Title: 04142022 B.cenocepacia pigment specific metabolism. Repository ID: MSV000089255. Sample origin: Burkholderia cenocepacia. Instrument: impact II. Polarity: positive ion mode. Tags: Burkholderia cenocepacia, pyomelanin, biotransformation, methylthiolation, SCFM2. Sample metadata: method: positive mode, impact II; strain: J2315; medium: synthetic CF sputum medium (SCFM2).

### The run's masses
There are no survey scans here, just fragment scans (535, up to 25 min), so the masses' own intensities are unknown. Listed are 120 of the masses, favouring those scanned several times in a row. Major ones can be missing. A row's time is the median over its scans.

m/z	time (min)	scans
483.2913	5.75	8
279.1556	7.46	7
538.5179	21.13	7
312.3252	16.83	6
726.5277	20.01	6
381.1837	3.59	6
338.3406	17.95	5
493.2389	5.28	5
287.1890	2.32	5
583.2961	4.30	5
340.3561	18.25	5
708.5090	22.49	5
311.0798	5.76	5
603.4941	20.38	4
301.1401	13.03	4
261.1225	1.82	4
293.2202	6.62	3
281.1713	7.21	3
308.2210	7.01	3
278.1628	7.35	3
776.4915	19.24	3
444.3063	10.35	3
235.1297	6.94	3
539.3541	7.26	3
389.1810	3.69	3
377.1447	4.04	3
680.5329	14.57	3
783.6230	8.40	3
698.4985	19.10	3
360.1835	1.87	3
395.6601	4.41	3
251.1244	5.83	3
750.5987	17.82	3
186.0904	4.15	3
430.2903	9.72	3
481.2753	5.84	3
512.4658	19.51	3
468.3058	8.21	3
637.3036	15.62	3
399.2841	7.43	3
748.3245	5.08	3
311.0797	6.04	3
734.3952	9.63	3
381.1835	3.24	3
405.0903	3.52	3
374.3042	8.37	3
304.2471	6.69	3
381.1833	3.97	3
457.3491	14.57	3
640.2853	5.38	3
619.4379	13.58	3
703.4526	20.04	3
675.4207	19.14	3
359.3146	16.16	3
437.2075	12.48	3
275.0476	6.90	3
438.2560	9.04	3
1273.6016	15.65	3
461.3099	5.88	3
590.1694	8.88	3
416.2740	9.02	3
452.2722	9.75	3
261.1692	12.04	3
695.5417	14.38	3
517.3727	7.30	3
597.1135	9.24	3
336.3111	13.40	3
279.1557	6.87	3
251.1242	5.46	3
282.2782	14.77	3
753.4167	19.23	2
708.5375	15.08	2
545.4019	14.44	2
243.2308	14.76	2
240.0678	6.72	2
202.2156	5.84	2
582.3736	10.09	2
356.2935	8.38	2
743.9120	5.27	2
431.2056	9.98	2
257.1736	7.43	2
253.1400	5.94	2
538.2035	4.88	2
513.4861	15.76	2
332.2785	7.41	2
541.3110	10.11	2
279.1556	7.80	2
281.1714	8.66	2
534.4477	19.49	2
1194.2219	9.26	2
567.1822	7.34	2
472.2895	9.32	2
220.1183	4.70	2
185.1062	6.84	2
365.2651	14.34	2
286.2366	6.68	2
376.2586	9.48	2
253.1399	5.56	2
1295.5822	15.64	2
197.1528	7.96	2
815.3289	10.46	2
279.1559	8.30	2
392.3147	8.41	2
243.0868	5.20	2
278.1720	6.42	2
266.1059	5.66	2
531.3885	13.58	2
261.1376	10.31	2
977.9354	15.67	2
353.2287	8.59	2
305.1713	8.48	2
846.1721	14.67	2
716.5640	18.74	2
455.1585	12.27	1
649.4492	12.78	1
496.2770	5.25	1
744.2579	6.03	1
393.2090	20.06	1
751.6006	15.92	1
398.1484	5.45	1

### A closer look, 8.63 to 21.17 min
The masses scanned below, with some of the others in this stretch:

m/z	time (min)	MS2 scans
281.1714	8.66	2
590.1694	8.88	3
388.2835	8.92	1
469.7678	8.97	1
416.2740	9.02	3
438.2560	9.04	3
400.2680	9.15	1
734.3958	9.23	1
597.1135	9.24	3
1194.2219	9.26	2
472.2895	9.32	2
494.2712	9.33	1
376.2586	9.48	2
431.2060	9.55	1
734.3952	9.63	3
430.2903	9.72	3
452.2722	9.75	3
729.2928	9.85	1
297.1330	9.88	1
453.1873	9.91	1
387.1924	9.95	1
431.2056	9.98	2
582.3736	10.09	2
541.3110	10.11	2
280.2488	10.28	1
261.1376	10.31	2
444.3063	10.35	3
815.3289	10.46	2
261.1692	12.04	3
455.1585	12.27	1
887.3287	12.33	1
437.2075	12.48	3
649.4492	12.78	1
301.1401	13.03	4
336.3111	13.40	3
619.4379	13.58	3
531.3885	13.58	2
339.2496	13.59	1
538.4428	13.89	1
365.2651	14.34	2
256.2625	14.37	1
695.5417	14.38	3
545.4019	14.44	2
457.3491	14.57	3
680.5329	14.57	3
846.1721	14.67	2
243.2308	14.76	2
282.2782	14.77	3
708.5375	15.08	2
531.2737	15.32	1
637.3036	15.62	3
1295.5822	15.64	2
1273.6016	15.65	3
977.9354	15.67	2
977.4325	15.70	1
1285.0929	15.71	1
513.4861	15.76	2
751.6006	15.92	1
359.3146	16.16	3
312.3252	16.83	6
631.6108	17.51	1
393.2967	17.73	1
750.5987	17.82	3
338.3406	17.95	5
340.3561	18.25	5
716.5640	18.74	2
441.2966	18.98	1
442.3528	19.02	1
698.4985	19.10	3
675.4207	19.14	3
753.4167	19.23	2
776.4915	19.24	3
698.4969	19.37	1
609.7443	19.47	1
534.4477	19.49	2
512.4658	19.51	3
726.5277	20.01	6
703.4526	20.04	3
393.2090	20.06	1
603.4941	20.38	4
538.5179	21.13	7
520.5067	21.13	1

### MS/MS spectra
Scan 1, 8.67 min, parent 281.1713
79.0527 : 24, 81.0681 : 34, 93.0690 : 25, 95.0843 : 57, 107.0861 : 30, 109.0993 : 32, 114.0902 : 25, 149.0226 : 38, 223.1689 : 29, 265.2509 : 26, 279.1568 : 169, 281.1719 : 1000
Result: Composition C14H26NaO4+; not identified further. This scan alone may not settle the call.

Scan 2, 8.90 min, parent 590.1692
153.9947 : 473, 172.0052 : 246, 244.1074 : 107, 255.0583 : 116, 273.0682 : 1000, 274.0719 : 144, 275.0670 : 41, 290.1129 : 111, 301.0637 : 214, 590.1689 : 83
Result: Tentative composition C29H28N5O7S+.
Annotated peaks: m/z 590.1689 C29H28N5O7S+ (precursor) | m/z 290.1129 C16H18O5+• | m/z 255.0583 C8H9N5O5+• | m/z 244.1074 C15H16O3+• | m/z 172.0052 C6H6NO3S+ | m/z 153.9947 C6H4NO2S+

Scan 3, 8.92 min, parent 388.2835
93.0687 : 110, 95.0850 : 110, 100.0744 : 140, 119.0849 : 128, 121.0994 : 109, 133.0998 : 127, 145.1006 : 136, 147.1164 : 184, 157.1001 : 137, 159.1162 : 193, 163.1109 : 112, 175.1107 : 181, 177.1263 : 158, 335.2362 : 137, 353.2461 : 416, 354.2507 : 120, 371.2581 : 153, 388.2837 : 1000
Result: C24H38NO3+; most likely C24H37NO3 as [M+H]+. No structure assigned. Likely class: Steroids and steroid derivatives.
Annotated peaks: m/z 388.2837 C24H38NO3+ (precursor) | m/z 353.2461 C24H33O2+ loss of H2O + NH3 | m/z 177.1263 C12H17O+ | m/z 175.1107 C12H15O+ | m/z 163.1109 C11H15O+ | m/z 159.1162 C12H15+ | m/z 157.1001 C12H13+ | m/z 147.1164 C11H15+ | m/z 145.1006 C11H13+ | m/z 133.0998 C10H13+ | m/z 121.0994 C9H13+ | m/z 119.0849 C9H11+ | m/z 100.0744 C5H10NO+ | m/z 95.0850 C7H11+ | m/z 93.0687 C7H9+
Chance of each structure for C24H37NO3 [M+H]+: 0.08 CC(CCC(N)=O)C1CCC2C3CC(=O)C4CC(=O)CCC4(C)C3CCC12C (in silico) | 0.07 CC(CCC(N)=O)C1CCC2C3C(=O)CC4CC(=O)CCC4(C)C3CCC12C (in silico) | 0.85 other

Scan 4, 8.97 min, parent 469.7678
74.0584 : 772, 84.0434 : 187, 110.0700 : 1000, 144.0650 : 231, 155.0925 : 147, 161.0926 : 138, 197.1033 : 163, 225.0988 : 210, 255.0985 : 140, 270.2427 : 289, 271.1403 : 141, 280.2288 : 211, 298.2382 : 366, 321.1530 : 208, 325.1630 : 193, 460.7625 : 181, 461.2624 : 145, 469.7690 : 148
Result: Small ions: 144.0650 C6H10NO3+, 110.0700 C5H8N3+, 84.0434 C4H6NO+.

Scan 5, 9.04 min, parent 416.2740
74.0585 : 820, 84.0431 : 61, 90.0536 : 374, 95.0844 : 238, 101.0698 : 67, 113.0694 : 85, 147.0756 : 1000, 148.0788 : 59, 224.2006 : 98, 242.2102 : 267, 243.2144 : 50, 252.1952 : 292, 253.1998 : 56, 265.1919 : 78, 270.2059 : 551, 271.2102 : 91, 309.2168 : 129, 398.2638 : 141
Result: C20H38N3O6+; most likely C20H37N3O6 as [M+H]+. No structure assigned. Likely class: Carboxylic acids and derivatives.
Annotated peaks: m/z 398.2638 C20H36N3O5+ loss of H2O | m/z 242.2102 C14H28NO2+ | m/z 147.0756 C5H11N2O3+ | m/z 113.0694 C5H9N2O+ | m/z 101.0698 C4H9N2O+ | m/z 95.0844 C7H11+ | m/z 90.0536 C3H8NO2+ | m/z 84.0431 C4H6NO+

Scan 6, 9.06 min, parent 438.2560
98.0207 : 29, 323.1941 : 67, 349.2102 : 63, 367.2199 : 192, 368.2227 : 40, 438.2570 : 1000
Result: Elutes with scan 5, and the two masses fit one molecule, C20H37N3O6, as [M+H]+ there and [M+Na]+ here. The ion is then C20H37N3NaO6+.
Annotated peaks: m/z 438.2570 C20H37N3NaO6+ (precursor) | m/z 367.2199 C19H31N2O5+ | m/z 349.2102 C19H29N2O4+ | m/z 323.1941 C17H27N2O4+ | m/z 98.0207 C2H5NNaO2+

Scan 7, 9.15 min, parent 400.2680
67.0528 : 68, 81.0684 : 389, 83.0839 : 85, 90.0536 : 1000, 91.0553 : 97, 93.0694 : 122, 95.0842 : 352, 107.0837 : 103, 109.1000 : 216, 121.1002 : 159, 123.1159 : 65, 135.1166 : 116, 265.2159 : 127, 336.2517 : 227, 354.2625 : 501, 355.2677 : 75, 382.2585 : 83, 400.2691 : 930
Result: Precursor loses CH2O2 to 354.2625, CH2O2 + H2O to 336.2517. Small ions: 123.1159 C9H15+, 121.1002 C9H13+, 109.1000 C8H13+, 93.0694 C7H9+.

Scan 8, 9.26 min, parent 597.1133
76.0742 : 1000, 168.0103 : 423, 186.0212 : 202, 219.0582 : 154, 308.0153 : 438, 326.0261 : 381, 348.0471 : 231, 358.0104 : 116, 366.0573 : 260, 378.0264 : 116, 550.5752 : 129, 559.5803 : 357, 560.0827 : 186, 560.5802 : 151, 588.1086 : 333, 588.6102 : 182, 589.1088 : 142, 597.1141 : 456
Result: C18H20F3N8O12+ fits the precursor's mass; [M+H]+ of C18H19F3N8O12. Structure not assigned.
Annotated peaks: m/z 597.1141 C18H20F3N8O12+ (precursor) | m/z 560.0827 C18H15F3N8O10+•

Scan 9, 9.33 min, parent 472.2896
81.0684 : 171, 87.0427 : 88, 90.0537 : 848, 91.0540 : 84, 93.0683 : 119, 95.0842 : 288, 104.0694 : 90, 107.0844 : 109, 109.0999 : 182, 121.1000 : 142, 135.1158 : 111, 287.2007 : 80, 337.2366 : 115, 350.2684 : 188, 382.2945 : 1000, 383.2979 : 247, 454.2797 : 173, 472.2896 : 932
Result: C24H42NO8+; most likely C24H41NO8 as [M+H]+. No structure assigned.
Annotated peaks: m/z 472.2896 C24H42NO8+ (precursor) | m/z 337.2366 C23H31NO+• | m/z 135.1158 C10H15+ | m/z 121.1000 C9H13+ | m/z 109.0999 C8H13+ | m/z 107.0844 C8H11+ | m/z 104.0694 C4H10NO2+ | m/z 95.0842 C7H11+ | m/z 93.0683 C7H9+ | m/z 90.0537 C3H8NO2+ | m/z 87.0427 C4H7O2+ | m/z 81.0684 C6H9+

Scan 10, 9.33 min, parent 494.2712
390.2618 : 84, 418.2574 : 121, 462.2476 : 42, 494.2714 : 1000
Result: Comes out with scan 9, and the two masses fit one molecule, C24H41NO8, as [M+H]+ there and [M+Na]+ here. The ion is then C24H41NNaO8+.
Annotated peaks: m/z 494.2714 C24H41NNaO8+ (precursor) | m/z 418.2574 C24H36NO5+ | m/z 390.2618 C23H36NO4+

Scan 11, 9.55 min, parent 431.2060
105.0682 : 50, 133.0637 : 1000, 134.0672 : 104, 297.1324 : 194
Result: C24H31O7+; most likely C24H30O7 as [M+H]+. No structure assigned. Likely class: Benzene and substituted derivatives.
Annotated peaks: m/z 297.1324 C15H21O6+ | m/z 133.0637 C9H9O+

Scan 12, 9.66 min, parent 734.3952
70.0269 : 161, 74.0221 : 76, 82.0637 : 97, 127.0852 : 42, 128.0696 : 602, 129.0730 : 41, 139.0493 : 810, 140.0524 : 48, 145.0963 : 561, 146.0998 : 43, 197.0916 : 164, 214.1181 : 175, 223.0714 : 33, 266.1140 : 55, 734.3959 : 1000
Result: Small ions: 145.0963 C6H13N2O2+, 139.0493 C6H7N2O2+, 128.0696 C6H10NO2+.

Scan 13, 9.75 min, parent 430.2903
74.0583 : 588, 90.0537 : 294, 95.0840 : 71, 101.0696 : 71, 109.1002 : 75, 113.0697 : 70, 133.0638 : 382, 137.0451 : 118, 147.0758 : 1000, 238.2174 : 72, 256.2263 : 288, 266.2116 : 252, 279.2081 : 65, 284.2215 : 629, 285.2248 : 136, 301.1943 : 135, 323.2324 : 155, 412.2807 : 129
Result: Composition C21H40N3O6+; not identified further. This ion alone may not settle the call.

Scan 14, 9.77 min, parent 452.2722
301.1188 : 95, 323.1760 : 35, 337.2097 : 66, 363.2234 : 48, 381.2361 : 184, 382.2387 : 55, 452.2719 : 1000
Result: C21H39N3NaO6+; most likely C21H39N3O6 as [M+Na]+. No structure assigned. This scan alone may not settle the call.
Annotated peaks: m/z 452.2719 C21H39N3NaO6+ (precursor) | m/z 381.2361 C20H33N2O5+ | m/z 363.2234 C18H32N2NaO4+ loss of C3H7NO2 | m/z 337.2097 C18H29N2O4+

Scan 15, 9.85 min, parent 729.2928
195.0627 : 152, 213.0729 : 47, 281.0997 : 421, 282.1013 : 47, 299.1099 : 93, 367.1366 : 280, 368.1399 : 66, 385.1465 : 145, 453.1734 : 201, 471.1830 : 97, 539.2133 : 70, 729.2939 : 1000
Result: Formula candidates: C33H46N4NaO13+ 0.12.

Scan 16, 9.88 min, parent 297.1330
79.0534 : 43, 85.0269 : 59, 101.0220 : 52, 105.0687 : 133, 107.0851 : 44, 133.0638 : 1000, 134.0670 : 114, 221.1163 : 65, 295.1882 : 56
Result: C15H21O6+; most likely C15H20O6 as [M+H]+. No structure assigned.
Annotated peaks: m/z 221.1163 C13H17O3+ loss of C2H4O3 | m/z 133.0638 C9H9O+ | m/z 107.0851 C8H11+ | m/z 105.0687 C8H9+ | m/z 101.0220 C4H5O3+ | m/z 85.0269 C4H5O2+ | m/z 79.0534 C6H7+

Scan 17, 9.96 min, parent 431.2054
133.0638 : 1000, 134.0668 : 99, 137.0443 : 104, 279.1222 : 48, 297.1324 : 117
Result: C24H31O7+; most likely C24H30O7 as [M+H]+. No structure assigned. Likely class: Benzene and substituted derivatives.
Annotated peaks: m/z 297.1324 C15H21O6+ | m/z 137.0443 C4H9O5+ | m/z 133.0638 C9H9O+

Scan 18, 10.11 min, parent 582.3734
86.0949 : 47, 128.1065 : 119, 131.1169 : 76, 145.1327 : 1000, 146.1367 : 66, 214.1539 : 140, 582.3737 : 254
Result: Small ions: 145.1327 C7H17N2O+, 131.1169 C6H15N2O+, 128.1065 C7H14NO+. Formula candidates: C30H52N3O8+ 0.10.

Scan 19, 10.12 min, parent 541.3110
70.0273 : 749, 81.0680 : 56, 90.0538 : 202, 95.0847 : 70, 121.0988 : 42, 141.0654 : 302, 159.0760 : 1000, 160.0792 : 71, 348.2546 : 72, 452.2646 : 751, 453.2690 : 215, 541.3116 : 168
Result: Tentative composition C27H45N2O9+.
Annotated peaks: m/z 541.3116 C27H45N2O9+ (precursor) | m/z 452.2646 C27H36N2O4+• | m/z 159.0760 C6H11N2O3+ | m/z 141.0654 C6H9N2O2+ | m/z 95.0847 C7H11+ | m/z 90.0538 C3H8NO2+ | m/z 70.0273 C3H4NO+

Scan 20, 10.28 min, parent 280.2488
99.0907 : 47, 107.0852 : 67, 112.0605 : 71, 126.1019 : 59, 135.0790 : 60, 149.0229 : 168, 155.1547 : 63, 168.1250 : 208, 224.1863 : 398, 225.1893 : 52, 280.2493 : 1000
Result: C15H30N5+; most likely C15H29N5 as [M+H]+. No structure assigned.
Annotated peaks: m/z 280.2493 C15H30N5+ (precursor) | m/z 224.1863 C11H22N5+ loss of C4H8 | m/z 135.0790 C7H9N3+• | m/z 126.1019 C6H12N3+ | m/z 107.0852 C8H11+ | m/z 99.0907 C5H11N2+

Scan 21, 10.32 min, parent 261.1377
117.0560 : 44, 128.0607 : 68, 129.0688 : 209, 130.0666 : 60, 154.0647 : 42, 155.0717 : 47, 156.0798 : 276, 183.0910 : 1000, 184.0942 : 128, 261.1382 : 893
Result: [M+H]+ of C18H16N2; a weak lead is 2,5-dibenzylpyrazine, c1ccc(Cc2cnc(Cc3ccccc3)cn2)cc1 or something close to it.
Annotated peaks: m/z 261.1382 C18H17N2+ (precursor) | m/z 183.0910 C12H11N2+ loss of C6H6 | m/z 156.0798 C11H10N+ | m/z 154.0647 C11H8N+ | m/z 129.0688 C10H9+
Chance of each structure for C18H16N2 [M+H]+: 0.37 2,5-dibenzylpyrazine, c1ccc(Cc2cnc(Cc3ccccc3)cn2)cc1 | 0.04 4,6-dibenzylpyrimidine, c1ccc(Cc2cc(Cc3ccccc3)ncn2)cc1 | 0.59 other

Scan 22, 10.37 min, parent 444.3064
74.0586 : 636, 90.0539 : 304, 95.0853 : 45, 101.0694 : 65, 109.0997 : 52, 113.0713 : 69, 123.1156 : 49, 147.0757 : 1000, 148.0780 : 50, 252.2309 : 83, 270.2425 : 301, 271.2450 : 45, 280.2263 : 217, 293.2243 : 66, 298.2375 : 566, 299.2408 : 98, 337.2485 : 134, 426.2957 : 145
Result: C22H42N3O6+; most likely C22H41N3O6 as [M+H]+. No structure assigned. Likely class: Carboxylic acids and derivatives.
Annotated peaks: m/z 298.2375 C20H30N2+• | m/z 280.2263 C17H30NO2+ | m/z 252.2309 C16H30NO+ | m/z 147.0757 C5H11N2O3+ | m/z 123.1156 C9H15+ | m/z 109.0997 C8H13+ | m/z 101.0694 C4H9N2O+ | m/z 95.0853 C7H11+ | m/z 90.0539 C3H8NO2+ | m/z 74.0586 C3H8NO+

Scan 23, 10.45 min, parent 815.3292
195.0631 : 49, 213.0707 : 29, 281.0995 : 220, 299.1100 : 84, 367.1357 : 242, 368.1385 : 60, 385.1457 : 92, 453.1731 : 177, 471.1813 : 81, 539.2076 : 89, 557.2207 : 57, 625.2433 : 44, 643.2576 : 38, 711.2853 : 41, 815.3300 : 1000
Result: Likely CC(O)CC(=O)OC(C)CC(=O)OC(C)CC(=O)OC(C)CC(=O)OC(C)CC(=O)OC(C)CC(=O)OC(C)CC(=O)OC(C)CC(=O)OC(C)CC(=O)O (C36H56O19, [M+Na]+).
Annotated peaks: m/z 815.3300 C36H56NaO19+ (precursor) | m/z 643.2576 C30H43O15+ | m/z 557.2207 C26H37O13+ | m/z 453.1731 C22H29O10+ | m/z 367.1357 C18H23O8+ | m/z 299.1100 C14H19O7+ | m/z 281.0995 C14H17O6+ | m/z 195.0631 C10H11O4+
Chance of each structure for C36H56O19 [M+Na]+: 0.79 CC(O)CC(=O)OC(C)CC(=O)OC(C)CC(=O)OC(C)CC(=O)OC(C)CC(=O)OC(C)CC(=O)OC(C)CC(=O)OC(C)CC(=O)OC(C)CC(=O)O | 0.21 other

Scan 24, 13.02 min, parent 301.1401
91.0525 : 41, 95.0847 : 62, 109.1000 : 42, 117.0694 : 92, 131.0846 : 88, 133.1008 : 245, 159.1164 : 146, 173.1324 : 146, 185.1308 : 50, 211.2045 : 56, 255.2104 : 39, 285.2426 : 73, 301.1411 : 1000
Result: Small ions: 133.1008 C10H13+, 131.0846 C10H11+, 117.0694 C9H9+, 109.1000 C8H13+, 95.0847 C7H11+.

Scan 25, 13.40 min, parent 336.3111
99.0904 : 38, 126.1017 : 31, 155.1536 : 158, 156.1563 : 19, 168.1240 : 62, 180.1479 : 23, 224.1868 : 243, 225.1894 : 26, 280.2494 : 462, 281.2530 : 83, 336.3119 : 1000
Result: Small ions: 155.1536 C9H19N2+, 126.1017 C6H12N3+, 99.0904 C5H11N2+.

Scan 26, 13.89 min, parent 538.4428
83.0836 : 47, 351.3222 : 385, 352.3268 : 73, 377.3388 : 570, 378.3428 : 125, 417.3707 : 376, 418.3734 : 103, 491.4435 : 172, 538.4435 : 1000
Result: Formula candidates: C32H60NO5+ 0.23.

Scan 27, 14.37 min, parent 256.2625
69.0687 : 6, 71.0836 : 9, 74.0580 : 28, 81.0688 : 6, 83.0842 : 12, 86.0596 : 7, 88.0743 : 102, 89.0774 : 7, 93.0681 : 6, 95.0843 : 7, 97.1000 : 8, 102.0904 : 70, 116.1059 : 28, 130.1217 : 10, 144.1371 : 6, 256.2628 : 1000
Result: Likely Palmitamide, CCCCCCCCCCCCCCCC(N)=O or a close isomer (C16H33NO, [M+H]+). Likely class: Fatty Acyls.
Annotated peaks: m/z 256.2628 C16H34NO+ (precursor) | m/z 144.1371 C8H18NO+ | m/z 130.1217 C7H16NO+ | m/z 116.1059 C6H14NO+ | m/z 102.0904 C5H12NO+ | m/z 97.1000 C7H13+ | m/z 95.0843 C7H11+ | m/z 88.0743 C4H10NO+ | m/z 86.0596 C4H8NO+ | m/z 83.0842 C6H11+ | m/z 81.0688 C6H9+ | m/z 69.0687 C5H9+

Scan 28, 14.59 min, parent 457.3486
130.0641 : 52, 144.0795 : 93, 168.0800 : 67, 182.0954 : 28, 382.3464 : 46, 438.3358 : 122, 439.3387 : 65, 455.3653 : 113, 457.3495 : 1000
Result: Small ions: 144.0795 C10H10N+, 130.0641 C9H8N+.

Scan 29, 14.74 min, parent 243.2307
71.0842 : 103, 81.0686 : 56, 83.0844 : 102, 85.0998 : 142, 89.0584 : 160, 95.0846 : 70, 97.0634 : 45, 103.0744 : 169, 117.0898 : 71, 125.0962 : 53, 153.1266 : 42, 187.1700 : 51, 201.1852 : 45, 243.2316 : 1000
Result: A weak lead: FA 15:0, C15H30O2, [M+H]+.
Annotated peaks: m/z 243.2316 C15H31O2+ (precursor) | m/z 125.0962 C8H13O+ | m/z 117.0898 C6H13O2+ | m/z 103.0744 C5H11O2+ | m/z 97.0634 C6H9O+ | m/z 95.0846 C7H11+ | m/z 85.0998 C6H13+ | m/z 83.0844 C6H11+ | m/z 81.0686 C6H9+ | m/z 71.0842 C5H11+

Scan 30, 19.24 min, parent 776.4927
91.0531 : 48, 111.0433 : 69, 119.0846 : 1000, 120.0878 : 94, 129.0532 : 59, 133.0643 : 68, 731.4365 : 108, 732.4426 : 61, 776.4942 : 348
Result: Small ions: 119.0846 C9H11+, 111.0433 C6H7O2+.

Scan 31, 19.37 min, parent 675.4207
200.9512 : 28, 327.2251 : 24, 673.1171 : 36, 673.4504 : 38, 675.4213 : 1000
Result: Tentative composition C40H60NaO7+. This ion alone may not settle the call.

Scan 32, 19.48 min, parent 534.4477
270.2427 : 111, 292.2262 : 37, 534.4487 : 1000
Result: Tentative composition C31H61NNaO4+. This ion alone may not settle the call.

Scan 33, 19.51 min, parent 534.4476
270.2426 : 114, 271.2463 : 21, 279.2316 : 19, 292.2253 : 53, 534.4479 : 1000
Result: Tentative composition C31H61NNaO4+. This ion alone may not settle the call.

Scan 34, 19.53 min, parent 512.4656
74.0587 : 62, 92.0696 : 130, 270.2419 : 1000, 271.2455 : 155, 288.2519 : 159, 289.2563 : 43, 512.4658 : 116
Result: Tentative composition C31H62NO4+.
Annotated peaks: m/z 512.4658 C31H62NO4+ (precursor) | m/z 288.2519 C16H34NO3+ | m/z 270.2419 C16H32NO2+ | m/z 92.0696 C3H10NO2+ | m/z 74.0587 C3H8NO+

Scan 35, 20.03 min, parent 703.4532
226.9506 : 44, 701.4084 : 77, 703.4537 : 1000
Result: Tentative composition C42H64NaO7+. This ion alone may not settle the call.

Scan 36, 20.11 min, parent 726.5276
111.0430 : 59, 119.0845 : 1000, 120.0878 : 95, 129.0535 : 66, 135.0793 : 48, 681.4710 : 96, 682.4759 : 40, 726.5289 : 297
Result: Small ions: 129.0535 C6H9O3+, 119.0845 C9H11+, 111.0430 C6H7O2+.

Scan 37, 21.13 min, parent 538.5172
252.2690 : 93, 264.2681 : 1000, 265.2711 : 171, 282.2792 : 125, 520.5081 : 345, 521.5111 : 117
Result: Level 3: Cer 18:1;O2/16:0 | C34H67NO3 | [M+H]+. Double-bond positions are not determined.

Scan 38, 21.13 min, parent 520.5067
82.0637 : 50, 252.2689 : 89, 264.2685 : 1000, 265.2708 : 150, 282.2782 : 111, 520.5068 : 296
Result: Comes out with scan 37, and the two masses fit one molecule, C34H67NO3, as [M+H]+ there and [M+H-H2O]+ here. That would make the ion C34H66NO2+.

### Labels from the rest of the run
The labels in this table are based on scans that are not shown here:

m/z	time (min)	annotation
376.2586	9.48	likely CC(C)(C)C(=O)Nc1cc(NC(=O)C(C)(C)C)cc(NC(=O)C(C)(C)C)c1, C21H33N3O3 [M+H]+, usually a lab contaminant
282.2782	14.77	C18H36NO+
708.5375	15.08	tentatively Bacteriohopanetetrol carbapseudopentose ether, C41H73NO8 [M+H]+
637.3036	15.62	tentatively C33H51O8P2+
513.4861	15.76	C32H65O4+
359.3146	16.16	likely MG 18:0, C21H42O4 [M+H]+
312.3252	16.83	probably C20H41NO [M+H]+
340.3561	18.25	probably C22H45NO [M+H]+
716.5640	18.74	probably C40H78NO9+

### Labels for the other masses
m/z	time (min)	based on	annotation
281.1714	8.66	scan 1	probably C14H26NaO4+
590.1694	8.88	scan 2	tentatively C29H28N5O7S+
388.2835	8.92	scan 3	probably C24H37NO3 [M+H]+
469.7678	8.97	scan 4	not assigned
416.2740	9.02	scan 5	probably C20H37N3O6 [M+H]+
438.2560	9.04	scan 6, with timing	probably [M+Na]+ of the molecule that gives 416.2740 (C20H37N3O6)
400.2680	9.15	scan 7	not assigned
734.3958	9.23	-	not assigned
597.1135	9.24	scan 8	probably C18H19F3N8O12 [M+H]+
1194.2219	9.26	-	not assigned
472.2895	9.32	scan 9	probably C24H41NO8 [M+H]+
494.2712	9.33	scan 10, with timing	probably [M+Na]+ of the molecule that gives 472.2895 (C24H41NO8)
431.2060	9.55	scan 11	probably C24H30O7 [M+H]+
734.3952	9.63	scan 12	not assigned
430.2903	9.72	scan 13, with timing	probably [M+H]+ of the molecule that gives 452.2722 (C21H39N3O6)
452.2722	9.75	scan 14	probably C21H39N3O6 [M+Na]+
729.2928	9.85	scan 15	not assigned
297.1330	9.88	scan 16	probably C15H20O6 [M+H]+
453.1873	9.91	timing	probably [M+Na]+ of the molecule that gives 431.2056 (C24H30O7)
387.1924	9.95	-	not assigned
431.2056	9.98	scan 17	probably C24H30O7 [M+H]+
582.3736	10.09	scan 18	not assigned
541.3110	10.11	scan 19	tentatively C27H45N2O9+
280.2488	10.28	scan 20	probably C15H29N5 [M+H]+
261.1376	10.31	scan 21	tentatively 2,5-dibenzylpyrazine or an isomer, C18H16N2 [M+H]+
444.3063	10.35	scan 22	probably C22H41N3O6 [M+H]+
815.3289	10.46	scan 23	likely CC(O)CC(=O)OC(C)CC(=O)OC(C)CC(=O)OC(C)CC(=O)OC(C)CC(=O)OC(C)CC(=O)OC(C)CC(=O)OC(C)CC(=O)OC(C)CC(=O)O, C36H56O19 [M+Na]+, usually a lab contaminant
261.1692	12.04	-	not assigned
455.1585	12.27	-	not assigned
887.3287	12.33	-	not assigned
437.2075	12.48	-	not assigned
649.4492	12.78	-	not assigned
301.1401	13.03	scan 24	not assigned
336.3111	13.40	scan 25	not assigned
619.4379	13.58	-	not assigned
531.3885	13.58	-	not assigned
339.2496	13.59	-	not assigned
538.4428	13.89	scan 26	not assigned
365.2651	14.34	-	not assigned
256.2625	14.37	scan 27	likely Palmitamide or an isomer, C16H33NO [M+H]+, usually a lab contaminant
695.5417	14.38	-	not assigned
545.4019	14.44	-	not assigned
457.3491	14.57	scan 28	not assigned
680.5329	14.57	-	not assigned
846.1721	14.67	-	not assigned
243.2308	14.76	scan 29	tentatively FA 15:0, C15H30O2 [M+H]+
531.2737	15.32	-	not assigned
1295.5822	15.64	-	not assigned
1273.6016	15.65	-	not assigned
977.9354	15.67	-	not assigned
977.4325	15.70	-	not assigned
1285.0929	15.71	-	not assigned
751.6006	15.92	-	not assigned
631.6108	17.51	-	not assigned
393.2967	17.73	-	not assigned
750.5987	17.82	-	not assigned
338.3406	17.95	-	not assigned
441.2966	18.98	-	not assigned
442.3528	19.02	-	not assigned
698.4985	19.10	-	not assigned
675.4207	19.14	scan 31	tentatively C40H60NaO7+
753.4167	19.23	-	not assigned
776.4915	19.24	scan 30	not assigned
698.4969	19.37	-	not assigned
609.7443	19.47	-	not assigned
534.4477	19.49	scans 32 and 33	tentatively C31H61NNaO4+
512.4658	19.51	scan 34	tentatively C31H62NO4+
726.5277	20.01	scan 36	not assigned
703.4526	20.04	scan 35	tentatively C42H64NaO7+
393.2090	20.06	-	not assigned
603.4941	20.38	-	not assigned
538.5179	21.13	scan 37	Cer 18:1;O2/16:0, C34H67NO3 [M+H]+
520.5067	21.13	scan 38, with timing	probably [M+H-H2O]+ of the molecule that gives 538.5179 (Cer 18:1;O2/16:0)

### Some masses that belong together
- At 9.02 min, 2 masses probably come from one molecule, C20H37N3O6: 416.2740 [M+H]+ and 438.2560 [M+Na]+.
- At 9.32 min, 2 masses probably come from one molecule, C24H41NO8: 472.2895 [M+H]+ and 494.2712 [M+Na]+.
- At 9.75 min, 2 masses probably come from one molecule, C21H39N3O6: 452.2722 [M+Na]+ and 430.2903 [M+H]+.
- At 9.98 min, 2 masses probably come from one molecule, C24H30O7: 431.2056 [M+H]+ and 453.1873 [M+Na]+.
- At 21.13 min, 2 masses probably come from one molecule, Cer 18:1;O2/16:0 (C34H67NO3): 538.5179 [M+H]+ and 520.5067 [M+H-H2O]+.